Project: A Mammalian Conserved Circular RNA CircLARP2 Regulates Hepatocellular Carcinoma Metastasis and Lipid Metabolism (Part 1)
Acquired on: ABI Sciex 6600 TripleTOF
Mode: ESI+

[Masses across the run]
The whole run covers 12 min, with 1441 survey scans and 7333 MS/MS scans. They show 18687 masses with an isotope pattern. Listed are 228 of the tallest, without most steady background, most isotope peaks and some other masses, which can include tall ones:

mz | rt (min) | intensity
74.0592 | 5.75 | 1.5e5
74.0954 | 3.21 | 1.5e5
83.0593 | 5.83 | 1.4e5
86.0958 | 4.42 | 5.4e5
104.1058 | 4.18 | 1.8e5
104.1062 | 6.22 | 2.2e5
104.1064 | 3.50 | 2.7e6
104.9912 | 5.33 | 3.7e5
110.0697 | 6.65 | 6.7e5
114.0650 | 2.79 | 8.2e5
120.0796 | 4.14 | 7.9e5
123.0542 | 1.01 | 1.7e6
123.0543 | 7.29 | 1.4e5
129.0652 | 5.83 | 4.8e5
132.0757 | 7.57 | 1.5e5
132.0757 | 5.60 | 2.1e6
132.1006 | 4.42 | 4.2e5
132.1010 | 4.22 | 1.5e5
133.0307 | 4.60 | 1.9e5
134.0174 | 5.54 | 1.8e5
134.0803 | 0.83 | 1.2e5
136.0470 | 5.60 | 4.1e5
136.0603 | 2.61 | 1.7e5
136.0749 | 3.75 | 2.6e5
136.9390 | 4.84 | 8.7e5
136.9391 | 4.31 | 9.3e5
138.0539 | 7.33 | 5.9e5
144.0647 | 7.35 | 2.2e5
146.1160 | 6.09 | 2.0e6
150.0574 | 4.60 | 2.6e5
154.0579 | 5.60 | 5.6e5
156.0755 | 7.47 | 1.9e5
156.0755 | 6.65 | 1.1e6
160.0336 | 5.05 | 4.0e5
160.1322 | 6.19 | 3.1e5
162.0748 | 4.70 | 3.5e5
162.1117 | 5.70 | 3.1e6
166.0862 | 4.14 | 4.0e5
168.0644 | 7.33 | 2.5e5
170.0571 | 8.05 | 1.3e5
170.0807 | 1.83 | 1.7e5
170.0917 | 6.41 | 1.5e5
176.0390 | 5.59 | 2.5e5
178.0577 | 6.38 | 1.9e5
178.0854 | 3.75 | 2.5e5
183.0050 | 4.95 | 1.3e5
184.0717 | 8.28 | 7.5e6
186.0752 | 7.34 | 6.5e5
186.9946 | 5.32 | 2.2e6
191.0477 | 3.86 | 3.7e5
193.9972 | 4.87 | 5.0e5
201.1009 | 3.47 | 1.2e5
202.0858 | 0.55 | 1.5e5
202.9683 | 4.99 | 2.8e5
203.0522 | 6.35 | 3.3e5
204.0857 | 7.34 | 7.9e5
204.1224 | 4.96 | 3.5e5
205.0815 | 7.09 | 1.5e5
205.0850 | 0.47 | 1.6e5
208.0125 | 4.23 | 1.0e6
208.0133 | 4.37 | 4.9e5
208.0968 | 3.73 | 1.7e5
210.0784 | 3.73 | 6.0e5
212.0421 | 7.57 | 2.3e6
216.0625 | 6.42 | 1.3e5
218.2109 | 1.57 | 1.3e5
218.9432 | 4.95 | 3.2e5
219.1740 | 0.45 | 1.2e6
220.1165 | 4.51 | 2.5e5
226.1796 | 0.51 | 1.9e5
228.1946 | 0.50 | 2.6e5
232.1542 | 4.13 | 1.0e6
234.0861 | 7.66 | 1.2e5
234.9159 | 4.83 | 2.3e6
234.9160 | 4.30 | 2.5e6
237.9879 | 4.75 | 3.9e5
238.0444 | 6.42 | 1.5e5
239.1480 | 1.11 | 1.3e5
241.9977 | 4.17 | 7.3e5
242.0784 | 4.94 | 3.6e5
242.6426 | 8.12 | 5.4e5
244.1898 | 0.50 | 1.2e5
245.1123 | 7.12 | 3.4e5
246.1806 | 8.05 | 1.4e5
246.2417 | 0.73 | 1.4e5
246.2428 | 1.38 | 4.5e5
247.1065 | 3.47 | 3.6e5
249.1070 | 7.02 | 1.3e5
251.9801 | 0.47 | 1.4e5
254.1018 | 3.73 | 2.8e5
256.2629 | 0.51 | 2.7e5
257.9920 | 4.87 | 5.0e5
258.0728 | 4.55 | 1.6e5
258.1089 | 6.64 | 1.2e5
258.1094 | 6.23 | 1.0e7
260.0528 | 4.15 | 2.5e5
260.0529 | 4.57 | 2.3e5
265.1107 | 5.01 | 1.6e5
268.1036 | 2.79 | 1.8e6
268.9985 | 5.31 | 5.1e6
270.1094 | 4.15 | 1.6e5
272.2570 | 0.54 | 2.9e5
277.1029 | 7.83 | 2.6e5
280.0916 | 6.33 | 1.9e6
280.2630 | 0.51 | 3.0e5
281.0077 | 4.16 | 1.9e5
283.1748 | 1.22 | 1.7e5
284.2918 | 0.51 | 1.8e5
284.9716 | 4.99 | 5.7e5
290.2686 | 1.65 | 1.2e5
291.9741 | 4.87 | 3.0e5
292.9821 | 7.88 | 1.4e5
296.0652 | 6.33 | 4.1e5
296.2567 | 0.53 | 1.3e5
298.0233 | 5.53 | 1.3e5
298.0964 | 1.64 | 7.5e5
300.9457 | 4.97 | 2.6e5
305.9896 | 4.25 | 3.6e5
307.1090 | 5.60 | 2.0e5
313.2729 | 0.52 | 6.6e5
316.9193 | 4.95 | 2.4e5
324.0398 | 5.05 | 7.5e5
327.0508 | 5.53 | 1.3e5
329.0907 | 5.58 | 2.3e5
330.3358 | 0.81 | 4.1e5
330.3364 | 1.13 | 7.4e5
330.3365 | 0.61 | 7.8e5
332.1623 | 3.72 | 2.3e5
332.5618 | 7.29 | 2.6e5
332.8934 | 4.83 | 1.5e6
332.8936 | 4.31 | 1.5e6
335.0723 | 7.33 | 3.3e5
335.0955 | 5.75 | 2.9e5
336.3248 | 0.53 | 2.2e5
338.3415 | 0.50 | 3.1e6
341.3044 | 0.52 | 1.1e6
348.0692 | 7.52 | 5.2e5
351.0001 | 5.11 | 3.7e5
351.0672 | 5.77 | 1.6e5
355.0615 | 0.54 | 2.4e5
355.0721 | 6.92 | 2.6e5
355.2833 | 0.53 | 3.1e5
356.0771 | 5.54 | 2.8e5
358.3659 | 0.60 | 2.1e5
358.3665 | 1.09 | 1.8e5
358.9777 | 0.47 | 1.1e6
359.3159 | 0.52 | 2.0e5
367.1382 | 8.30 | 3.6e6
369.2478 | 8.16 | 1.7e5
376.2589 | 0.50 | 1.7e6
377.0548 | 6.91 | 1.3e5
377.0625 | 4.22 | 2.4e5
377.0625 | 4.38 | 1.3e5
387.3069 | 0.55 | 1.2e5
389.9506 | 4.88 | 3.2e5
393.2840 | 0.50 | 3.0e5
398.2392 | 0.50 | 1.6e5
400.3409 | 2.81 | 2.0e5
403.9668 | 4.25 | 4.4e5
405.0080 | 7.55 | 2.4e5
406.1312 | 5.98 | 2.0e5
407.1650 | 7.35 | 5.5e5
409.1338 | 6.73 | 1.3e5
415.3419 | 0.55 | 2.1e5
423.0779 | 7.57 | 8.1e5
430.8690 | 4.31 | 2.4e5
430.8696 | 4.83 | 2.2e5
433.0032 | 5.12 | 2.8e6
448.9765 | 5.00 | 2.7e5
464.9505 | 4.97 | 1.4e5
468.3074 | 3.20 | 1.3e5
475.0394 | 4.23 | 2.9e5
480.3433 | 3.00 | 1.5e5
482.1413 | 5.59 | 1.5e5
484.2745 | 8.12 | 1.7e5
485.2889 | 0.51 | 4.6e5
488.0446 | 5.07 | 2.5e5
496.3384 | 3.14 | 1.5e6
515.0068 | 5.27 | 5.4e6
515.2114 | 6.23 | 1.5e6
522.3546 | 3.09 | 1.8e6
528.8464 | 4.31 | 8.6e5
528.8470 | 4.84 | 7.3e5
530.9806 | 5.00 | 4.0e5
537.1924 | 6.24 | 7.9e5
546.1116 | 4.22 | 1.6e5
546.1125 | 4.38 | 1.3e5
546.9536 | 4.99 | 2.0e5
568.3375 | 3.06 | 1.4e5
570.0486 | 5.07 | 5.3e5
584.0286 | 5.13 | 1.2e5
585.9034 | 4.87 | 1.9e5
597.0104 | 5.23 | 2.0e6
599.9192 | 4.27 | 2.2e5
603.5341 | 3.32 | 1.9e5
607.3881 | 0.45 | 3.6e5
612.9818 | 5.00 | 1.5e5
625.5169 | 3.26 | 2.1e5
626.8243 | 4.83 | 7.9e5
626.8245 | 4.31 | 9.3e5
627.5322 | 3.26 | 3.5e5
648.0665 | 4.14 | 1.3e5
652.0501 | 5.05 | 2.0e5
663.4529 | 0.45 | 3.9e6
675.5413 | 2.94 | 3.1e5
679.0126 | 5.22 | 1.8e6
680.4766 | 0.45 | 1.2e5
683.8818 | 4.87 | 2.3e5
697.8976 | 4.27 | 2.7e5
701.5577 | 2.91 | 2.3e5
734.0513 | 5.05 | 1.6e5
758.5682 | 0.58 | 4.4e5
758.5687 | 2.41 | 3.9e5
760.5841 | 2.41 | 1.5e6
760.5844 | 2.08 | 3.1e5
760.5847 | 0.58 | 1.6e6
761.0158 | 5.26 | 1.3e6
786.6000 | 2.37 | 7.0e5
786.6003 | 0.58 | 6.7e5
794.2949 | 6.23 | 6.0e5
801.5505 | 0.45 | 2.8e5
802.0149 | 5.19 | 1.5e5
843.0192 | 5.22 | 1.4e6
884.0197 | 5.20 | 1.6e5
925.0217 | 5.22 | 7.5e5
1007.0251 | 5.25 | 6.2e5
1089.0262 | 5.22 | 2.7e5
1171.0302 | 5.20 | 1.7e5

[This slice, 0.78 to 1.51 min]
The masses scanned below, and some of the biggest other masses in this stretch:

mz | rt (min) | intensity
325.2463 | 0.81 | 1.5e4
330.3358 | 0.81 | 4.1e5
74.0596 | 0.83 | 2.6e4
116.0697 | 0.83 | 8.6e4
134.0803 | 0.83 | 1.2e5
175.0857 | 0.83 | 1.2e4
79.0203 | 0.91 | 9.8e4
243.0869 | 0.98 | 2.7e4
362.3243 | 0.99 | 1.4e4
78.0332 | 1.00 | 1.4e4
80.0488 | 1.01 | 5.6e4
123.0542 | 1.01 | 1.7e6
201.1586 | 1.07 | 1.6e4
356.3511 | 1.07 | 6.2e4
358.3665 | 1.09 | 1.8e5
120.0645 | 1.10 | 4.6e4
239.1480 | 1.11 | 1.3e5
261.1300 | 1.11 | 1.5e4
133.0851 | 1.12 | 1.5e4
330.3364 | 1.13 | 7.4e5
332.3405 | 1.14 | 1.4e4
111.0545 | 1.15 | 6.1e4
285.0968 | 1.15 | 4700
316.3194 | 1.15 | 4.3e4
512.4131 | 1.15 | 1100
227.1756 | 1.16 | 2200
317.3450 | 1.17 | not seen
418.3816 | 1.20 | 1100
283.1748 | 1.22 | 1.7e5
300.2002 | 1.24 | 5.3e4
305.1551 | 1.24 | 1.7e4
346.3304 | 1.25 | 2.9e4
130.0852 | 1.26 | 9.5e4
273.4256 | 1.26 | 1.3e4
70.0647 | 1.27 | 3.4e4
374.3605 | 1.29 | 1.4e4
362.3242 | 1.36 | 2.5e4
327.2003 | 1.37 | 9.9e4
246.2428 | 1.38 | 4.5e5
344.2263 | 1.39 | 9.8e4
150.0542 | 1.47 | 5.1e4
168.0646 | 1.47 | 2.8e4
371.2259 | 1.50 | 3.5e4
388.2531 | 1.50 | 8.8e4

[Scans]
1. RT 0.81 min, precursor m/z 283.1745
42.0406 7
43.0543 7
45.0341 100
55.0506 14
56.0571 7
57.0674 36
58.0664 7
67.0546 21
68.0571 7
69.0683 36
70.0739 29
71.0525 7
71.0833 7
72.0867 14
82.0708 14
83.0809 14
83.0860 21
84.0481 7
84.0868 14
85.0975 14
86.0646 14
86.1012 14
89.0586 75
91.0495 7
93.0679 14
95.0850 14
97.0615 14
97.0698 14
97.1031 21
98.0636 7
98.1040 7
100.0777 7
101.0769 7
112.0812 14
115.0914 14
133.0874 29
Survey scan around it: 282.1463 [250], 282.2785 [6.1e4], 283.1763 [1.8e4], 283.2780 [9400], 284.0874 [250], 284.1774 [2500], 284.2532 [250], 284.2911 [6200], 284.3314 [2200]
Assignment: Composition C12H27O7+; not identified further. This scan alone may not settle the call. Some main peaks are unassigned, so the spectrum may be mixed.

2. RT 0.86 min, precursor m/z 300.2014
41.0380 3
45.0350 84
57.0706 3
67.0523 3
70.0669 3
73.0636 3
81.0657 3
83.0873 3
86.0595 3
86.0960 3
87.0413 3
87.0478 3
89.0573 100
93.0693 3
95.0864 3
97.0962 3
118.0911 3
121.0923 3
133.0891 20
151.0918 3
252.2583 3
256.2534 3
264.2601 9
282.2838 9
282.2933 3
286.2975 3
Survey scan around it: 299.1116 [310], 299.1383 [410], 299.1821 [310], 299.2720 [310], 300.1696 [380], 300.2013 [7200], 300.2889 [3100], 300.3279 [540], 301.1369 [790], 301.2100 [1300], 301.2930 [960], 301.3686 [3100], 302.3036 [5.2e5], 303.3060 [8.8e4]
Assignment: Elutes with scan 1, and together they fit one molecule, C12H26O7, as [M+H]+ there and [M+NH4]+ here. The ion is then C12H30NO7+.

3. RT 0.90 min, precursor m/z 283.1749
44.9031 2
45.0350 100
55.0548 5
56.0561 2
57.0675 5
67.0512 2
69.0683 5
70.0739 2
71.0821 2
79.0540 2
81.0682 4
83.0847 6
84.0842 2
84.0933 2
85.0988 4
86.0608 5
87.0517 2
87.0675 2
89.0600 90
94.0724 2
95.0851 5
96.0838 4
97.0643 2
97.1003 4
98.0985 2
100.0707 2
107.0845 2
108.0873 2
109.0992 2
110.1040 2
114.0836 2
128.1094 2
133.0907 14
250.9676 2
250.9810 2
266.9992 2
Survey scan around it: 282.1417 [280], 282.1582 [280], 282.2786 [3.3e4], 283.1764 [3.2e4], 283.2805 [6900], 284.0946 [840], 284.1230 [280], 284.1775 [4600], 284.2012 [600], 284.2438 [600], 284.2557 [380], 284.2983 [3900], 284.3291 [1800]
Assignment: Composition C12H27O7+; not identified further. This scan alone may not settle the call. Some main peaks are unassigned, so the spectrum may be mixed.

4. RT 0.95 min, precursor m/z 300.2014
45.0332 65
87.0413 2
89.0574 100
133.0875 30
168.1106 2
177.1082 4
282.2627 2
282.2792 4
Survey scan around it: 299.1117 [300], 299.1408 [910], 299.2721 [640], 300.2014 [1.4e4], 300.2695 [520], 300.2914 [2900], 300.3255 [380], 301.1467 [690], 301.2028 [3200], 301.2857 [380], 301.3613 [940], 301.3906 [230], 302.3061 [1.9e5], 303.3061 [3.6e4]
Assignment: Elutes with scan 1, and together they fit one molecule, C12H26O7, as [M+H]+ there and [M+NH4]+ here. That would make the ion C12H30NO7+.

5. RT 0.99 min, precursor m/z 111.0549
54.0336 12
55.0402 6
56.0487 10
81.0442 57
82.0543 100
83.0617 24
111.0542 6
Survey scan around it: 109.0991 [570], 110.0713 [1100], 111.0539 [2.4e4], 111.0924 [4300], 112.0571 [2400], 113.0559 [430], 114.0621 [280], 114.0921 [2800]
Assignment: Ion C5H7N2O+, likely [M+H]+ of C5H6N2O; structure open. Some main peaks are unassigned, so the spectrum may be mixed.

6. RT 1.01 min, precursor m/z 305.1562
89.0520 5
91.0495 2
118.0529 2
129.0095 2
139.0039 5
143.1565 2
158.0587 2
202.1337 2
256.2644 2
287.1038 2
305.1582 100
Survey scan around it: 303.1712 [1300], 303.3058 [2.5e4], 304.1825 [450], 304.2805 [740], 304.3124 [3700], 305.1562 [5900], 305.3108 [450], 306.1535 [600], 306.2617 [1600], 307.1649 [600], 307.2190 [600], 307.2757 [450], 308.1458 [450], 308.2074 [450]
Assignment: Comes out with scan 1, and together they fit one molecule, C12H26O7, as [M+H]+ there and [M+Na]+ here. That would make the ion C12H26NaO7+.

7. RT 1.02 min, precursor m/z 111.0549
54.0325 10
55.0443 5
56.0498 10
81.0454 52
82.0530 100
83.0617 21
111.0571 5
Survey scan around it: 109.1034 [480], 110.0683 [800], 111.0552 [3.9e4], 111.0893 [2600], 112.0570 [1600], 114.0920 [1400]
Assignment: Composition C5H7N2O+; not identified further. Class: Azoles.
Peaks:
- 83.0617 C4H7N2+
- 81.0454 C4H5N2+
- 56.0498 C3H6N+
- 54.0325 C3H4N+

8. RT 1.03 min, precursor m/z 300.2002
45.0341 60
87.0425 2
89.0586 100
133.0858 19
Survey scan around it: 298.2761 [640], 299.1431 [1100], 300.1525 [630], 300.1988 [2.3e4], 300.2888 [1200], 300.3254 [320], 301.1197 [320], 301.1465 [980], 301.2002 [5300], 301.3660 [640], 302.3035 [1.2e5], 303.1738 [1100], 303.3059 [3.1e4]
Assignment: This mass peaks at the same time as that of scan 1, and the two masses fit one molecule, C12H26O7, as [M+H]+ there and [M+NH4]+ here. Hexaethylene glycol, OCCOCCOCCOCCOCCOCCO; C12H26O7, [M+NH4]+. No standard was run.
Structure candidates for C12H26O7 [M+NH4]+, most likely first:
- Hexaethylene glycol, OCCOCCOCCOCCOCCOCCO: 0.91
- something else: 0.09
Peaks:
- 133.0858 C6H13O3+ (*CCOCCOCCO)
- 89.0586 C4H9O2+ (*CCOCCO)
- 45.0341 C2H5O+

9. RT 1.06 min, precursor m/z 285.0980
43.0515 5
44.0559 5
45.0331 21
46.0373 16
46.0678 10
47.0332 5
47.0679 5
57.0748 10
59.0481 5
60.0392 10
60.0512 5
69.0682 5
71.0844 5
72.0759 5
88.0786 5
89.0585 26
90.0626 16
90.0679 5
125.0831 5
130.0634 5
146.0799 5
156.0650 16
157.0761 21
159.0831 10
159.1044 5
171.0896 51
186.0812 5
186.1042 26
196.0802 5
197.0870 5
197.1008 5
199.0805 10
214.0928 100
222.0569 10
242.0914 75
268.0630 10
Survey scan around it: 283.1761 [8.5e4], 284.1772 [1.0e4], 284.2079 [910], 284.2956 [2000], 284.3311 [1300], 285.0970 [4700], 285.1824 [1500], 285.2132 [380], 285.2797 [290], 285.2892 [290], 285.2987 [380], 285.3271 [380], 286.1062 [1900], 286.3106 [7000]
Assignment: Mass differences fit HNCO to 242.0914. Fragments with one fitting formula: 146.0799 C6H12NO3+, 89.0585 C4H9O2+, 71.0844 C5H11+, 59.0481 C3H7O+, 45.0331 C2H5O+. Formula: undetermined. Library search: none.

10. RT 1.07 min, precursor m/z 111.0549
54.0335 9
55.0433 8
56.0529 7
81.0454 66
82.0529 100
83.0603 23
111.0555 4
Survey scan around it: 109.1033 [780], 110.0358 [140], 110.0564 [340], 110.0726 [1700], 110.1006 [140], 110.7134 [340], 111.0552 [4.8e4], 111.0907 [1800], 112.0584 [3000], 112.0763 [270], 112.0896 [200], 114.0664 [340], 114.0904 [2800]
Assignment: Ion C5H7N2O+, likely [M+H]+ of C5H6N2O; structure open. Class: Azoles.
Structure candidates for C5H6N2O [M+H]+, most likely first:
- Imidazole-4-acetaldehyde, O=CCc1c[nH]cn1: 0.52
- something else: 0.48
Peaks:
- 111.0555 precursor
- 83.0603 C4H7N2+
- 81.0454 C4H5N2+
- 54.0335 C3H4N+

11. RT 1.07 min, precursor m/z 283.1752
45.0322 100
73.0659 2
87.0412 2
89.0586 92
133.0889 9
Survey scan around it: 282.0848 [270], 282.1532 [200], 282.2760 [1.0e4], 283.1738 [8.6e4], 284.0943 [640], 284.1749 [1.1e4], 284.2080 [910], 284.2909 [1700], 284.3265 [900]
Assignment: Elutes with scan 8, and the two masses fit one molecule, C12H26O7, as [M+NH4]+ there and [M+H]+ here. Hexaethylene glycol, OCCOCCOCCOCCOCCOCCO; C12H26O7, [M+H]+. No standard was run. Class: Organooxygen compounds.
Structure candidates for C12H26O7 [M+H]+, most likely first:
- Hexaethylene glycol, OCCOCCOCCOCCOCCOCCO: 0.95
- something else: 0.05
Peaks:
- 89.0586 C4H9O2+ (*CCOCCO)
- 45.0322 C2H5O+

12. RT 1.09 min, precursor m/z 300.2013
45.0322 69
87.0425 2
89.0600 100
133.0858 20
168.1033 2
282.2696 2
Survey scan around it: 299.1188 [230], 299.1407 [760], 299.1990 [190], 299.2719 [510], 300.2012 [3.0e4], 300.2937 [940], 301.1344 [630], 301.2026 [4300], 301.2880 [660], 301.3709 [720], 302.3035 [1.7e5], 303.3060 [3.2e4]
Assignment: This mass peaks at the same time as that of scan 1, and together they fit one molecule, C12H26O7, as [M+H]+ there and [M+NH4]+ here. Hexaethylene glycol, OCCOCCOCCOCCOCCOCCO; C12H26O7, [M+NH4]+. No standard was run.
Structure candidates for C12H26O7 [M+NH4]+, most likely first:
- Hexaethylene glycol, OCCOCCOCCOCCOCCOCCO: 0.91
- something else: 0.09
Peaks:
- 133.0858 C6H13O3+ (*CCOCCOCCO)
- 89.0600 C4H9O2+ (*CCOCCO)
- 45.0322 C2H5O+

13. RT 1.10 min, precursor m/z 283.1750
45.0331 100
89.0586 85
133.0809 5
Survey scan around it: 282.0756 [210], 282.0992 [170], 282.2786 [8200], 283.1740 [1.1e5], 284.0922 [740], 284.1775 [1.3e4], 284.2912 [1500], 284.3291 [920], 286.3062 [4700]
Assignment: Comes out with scan 8, and the two masses fit one molecule, C12H26O7, as [M+NH4]+ there and [M+H]+ here. Hexaethylene glycol, OCCOCCOCCOCCOCCOCCO; C12H26O7, [M+H]+. No standard was run. Class: Organooxygen compounds.
Structure candidates for C12H26O7 [M+H]+, most likely first:
- Hexaethylene glycol, OCCOCCOCCOCCOCCOCCO: 0.95
- something else: 0.05
Peaks:
- 89.0586 C4H9O2+ (*CCOCCO)
- 45.0331 C2H5O+

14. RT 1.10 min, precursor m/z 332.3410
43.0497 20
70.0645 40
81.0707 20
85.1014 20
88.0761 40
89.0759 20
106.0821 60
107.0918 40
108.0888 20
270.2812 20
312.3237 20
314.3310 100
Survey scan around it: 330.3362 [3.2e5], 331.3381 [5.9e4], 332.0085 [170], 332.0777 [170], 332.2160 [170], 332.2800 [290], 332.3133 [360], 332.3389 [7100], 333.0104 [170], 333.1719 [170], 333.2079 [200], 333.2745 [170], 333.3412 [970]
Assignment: Mass differences fit H2O to 314.3310. Fragments with one fitting formula: 88.0761 C4H10NO+, 85.1014 C6H13+, 81.0707 C6H9+, 70.0645 C4H8N+. Formula: undetermined. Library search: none.

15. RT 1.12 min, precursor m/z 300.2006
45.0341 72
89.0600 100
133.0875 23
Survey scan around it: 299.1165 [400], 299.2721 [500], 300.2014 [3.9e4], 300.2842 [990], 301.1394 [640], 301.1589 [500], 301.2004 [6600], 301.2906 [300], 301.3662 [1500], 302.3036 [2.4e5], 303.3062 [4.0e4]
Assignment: This mass peaks at the same time as that of scan 1, and together they fit one molecule, C12H26O7, as [M+H]+ there and [M+NH4]+ here. So this ion is probably C12H30NO7+.
Peaks:
- 89.0600 C4H9O2+
- 45.0341 C2H5O+

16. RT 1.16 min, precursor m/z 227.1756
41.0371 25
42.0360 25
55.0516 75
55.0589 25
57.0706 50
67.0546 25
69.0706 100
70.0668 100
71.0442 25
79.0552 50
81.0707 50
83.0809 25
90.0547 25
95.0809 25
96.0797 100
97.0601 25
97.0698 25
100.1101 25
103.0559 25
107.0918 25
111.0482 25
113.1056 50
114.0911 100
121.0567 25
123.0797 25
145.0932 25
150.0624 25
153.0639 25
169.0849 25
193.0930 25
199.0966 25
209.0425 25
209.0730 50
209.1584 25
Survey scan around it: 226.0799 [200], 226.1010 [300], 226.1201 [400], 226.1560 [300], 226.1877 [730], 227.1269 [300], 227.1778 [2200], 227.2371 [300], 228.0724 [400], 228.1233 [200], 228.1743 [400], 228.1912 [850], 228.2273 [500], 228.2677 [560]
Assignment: The ion at 114.0911 would be the monomer if this is a proton-bound dimer. Fragments with one fitting formula: 90.0547 C3H8NO2+, 81.0707 C6H9+, 79.0552 C6H7+, 69.0706 C5H9+, 67.0546 C5H7+, 57.0706 C4H9+, 41.0371 C3H5+. Formula: undetermined. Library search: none.

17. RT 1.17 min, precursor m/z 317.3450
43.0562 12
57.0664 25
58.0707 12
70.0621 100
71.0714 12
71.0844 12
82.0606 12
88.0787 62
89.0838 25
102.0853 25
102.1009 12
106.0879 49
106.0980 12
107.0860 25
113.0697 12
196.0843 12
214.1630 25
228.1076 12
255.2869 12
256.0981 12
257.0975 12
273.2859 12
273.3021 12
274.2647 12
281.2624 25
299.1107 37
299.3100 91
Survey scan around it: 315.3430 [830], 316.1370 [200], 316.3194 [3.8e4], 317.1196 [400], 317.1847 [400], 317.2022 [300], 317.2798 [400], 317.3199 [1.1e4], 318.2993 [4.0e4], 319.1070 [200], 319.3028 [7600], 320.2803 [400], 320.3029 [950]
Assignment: Fragments with one fitting formula: 107.0860 C8H11+, 106.0980 C3H12N3O+, 71.0844 C5H11+. Formula: undetermined. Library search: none.

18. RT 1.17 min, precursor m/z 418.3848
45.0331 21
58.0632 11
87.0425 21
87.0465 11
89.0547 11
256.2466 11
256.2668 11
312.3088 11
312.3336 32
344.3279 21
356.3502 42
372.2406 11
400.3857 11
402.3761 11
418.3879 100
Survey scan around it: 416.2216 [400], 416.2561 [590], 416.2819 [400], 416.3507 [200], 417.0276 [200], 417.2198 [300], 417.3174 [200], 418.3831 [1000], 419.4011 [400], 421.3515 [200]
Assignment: Ion formula probably C24H52NO4+. This scan alone may not settle the call.

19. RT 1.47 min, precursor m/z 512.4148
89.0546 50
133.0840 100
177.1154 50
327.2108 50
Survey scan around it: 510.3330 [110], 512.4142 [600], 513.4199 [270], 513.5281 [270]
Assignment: Ion formula probably C26H58NO8+. Some main peaks are unassigned, so the spectrum may be mixed.

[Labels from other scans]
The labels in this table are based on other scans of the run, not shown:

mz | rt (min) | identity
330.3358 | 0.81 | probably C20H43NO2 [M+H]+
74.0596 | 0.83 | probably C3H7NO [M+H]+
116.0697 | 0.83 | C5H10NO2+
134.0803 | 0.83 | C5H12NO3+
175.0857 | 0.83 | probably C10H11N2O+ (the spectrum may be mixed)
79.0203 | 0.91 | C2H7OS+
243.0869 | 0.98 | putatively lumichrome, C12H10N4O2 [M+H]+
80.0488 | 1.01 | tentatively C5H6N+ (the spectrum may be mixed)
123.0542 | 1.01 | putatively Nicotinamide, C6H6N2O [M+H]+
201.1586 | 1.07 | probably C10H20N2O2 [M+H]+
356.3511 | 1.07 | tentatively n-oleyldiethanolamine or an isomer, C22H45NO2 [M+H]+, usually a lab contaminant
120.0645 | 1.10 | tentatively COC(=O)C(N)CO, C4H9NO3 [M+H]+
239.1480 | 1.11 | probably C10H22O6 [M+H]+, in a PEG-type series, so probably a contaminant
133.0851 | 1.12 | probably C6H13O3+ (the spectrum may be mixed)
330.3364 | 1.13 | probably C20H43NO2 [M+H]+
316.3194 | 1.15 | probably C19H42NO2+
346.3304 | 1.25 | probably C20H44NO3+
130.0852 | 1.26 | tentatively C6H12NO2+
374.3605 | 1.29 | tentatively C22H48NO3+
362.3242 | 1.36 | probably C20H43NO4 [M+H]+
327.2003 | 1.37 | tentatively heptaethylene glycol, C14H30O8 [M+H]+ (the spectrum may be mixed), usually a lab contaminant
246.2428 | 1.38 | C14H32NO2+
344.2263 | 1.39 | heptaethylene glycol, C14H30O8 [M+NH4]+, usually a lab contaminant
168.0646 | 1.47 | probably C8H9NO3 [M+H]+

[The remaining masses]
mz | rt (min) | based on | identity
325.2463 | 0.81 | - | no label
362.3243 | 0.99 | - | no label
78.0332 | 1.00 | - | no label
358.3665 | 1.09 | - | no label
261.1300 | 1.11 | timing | probably [M+Na]+ of the molecule that gives 239.1480 (C10H22O6), in a PEG-type series, so probably a contaminant
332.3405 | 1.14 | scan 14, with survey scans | probably an isotope peak of 330.3364
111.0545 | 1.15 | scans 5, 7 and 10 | probably C5H6N2O [M+H]+ (the spectrum may be mixed)
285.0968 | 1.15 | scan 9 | no label
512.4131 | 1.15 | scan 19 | tentatively C26H58NO8+ (the spectrum may be mixed)
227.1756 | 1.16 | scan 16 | no label
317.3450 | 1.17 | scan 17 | no label
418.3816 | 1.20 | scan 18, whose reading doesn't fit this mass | no label
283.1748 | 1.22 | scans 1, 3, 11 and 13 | Hexaethylene glycol, C12H26O7 [M+H]+, usually a lab contaminant
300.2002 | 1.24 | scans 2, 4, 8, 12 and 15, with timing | probably [M+NH4]+ of the molecule that gives 283.1748 (Hexaethylene glycol), usually a lab contaminant
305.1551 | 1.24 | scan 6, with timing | probably [M+Na]+ of the molecule that gives 283.1748 (Hexaethylene glycol), usually a lab contaminant
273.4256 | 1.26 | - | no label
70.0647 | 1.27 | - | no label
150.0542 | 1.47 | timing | probably [M+H-H2O]+ of the molecule that gives 168.0646 (C8H9NO3)
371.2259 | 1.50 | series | probably a PEG-type polymer or detergent, in a series 44.026 Da apart in neutral mass
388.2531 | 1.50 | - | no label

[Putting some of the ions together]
- At 1.11 min, 2 masses probably come from one molecule, C10H22O6, in a PEG-type series, so probably a contaminant: 239.1480 [M+H]+ and 261.1300 [M+Na]+.
- At 1.22 min, 3 masses probably come from one molecule, Hexaethylene glycol (C12H26O7), usually a lab contaminant: 283.1748 [M+H]+, 305.1551 [M+Na]+ and 300.2002 [M+NH4]+.
- At 1.47 min, 2 masses probably come from one molecule, C8H9NO3: 168.0646 [M+H]+ and 150.0542 [M+H-H2O]+.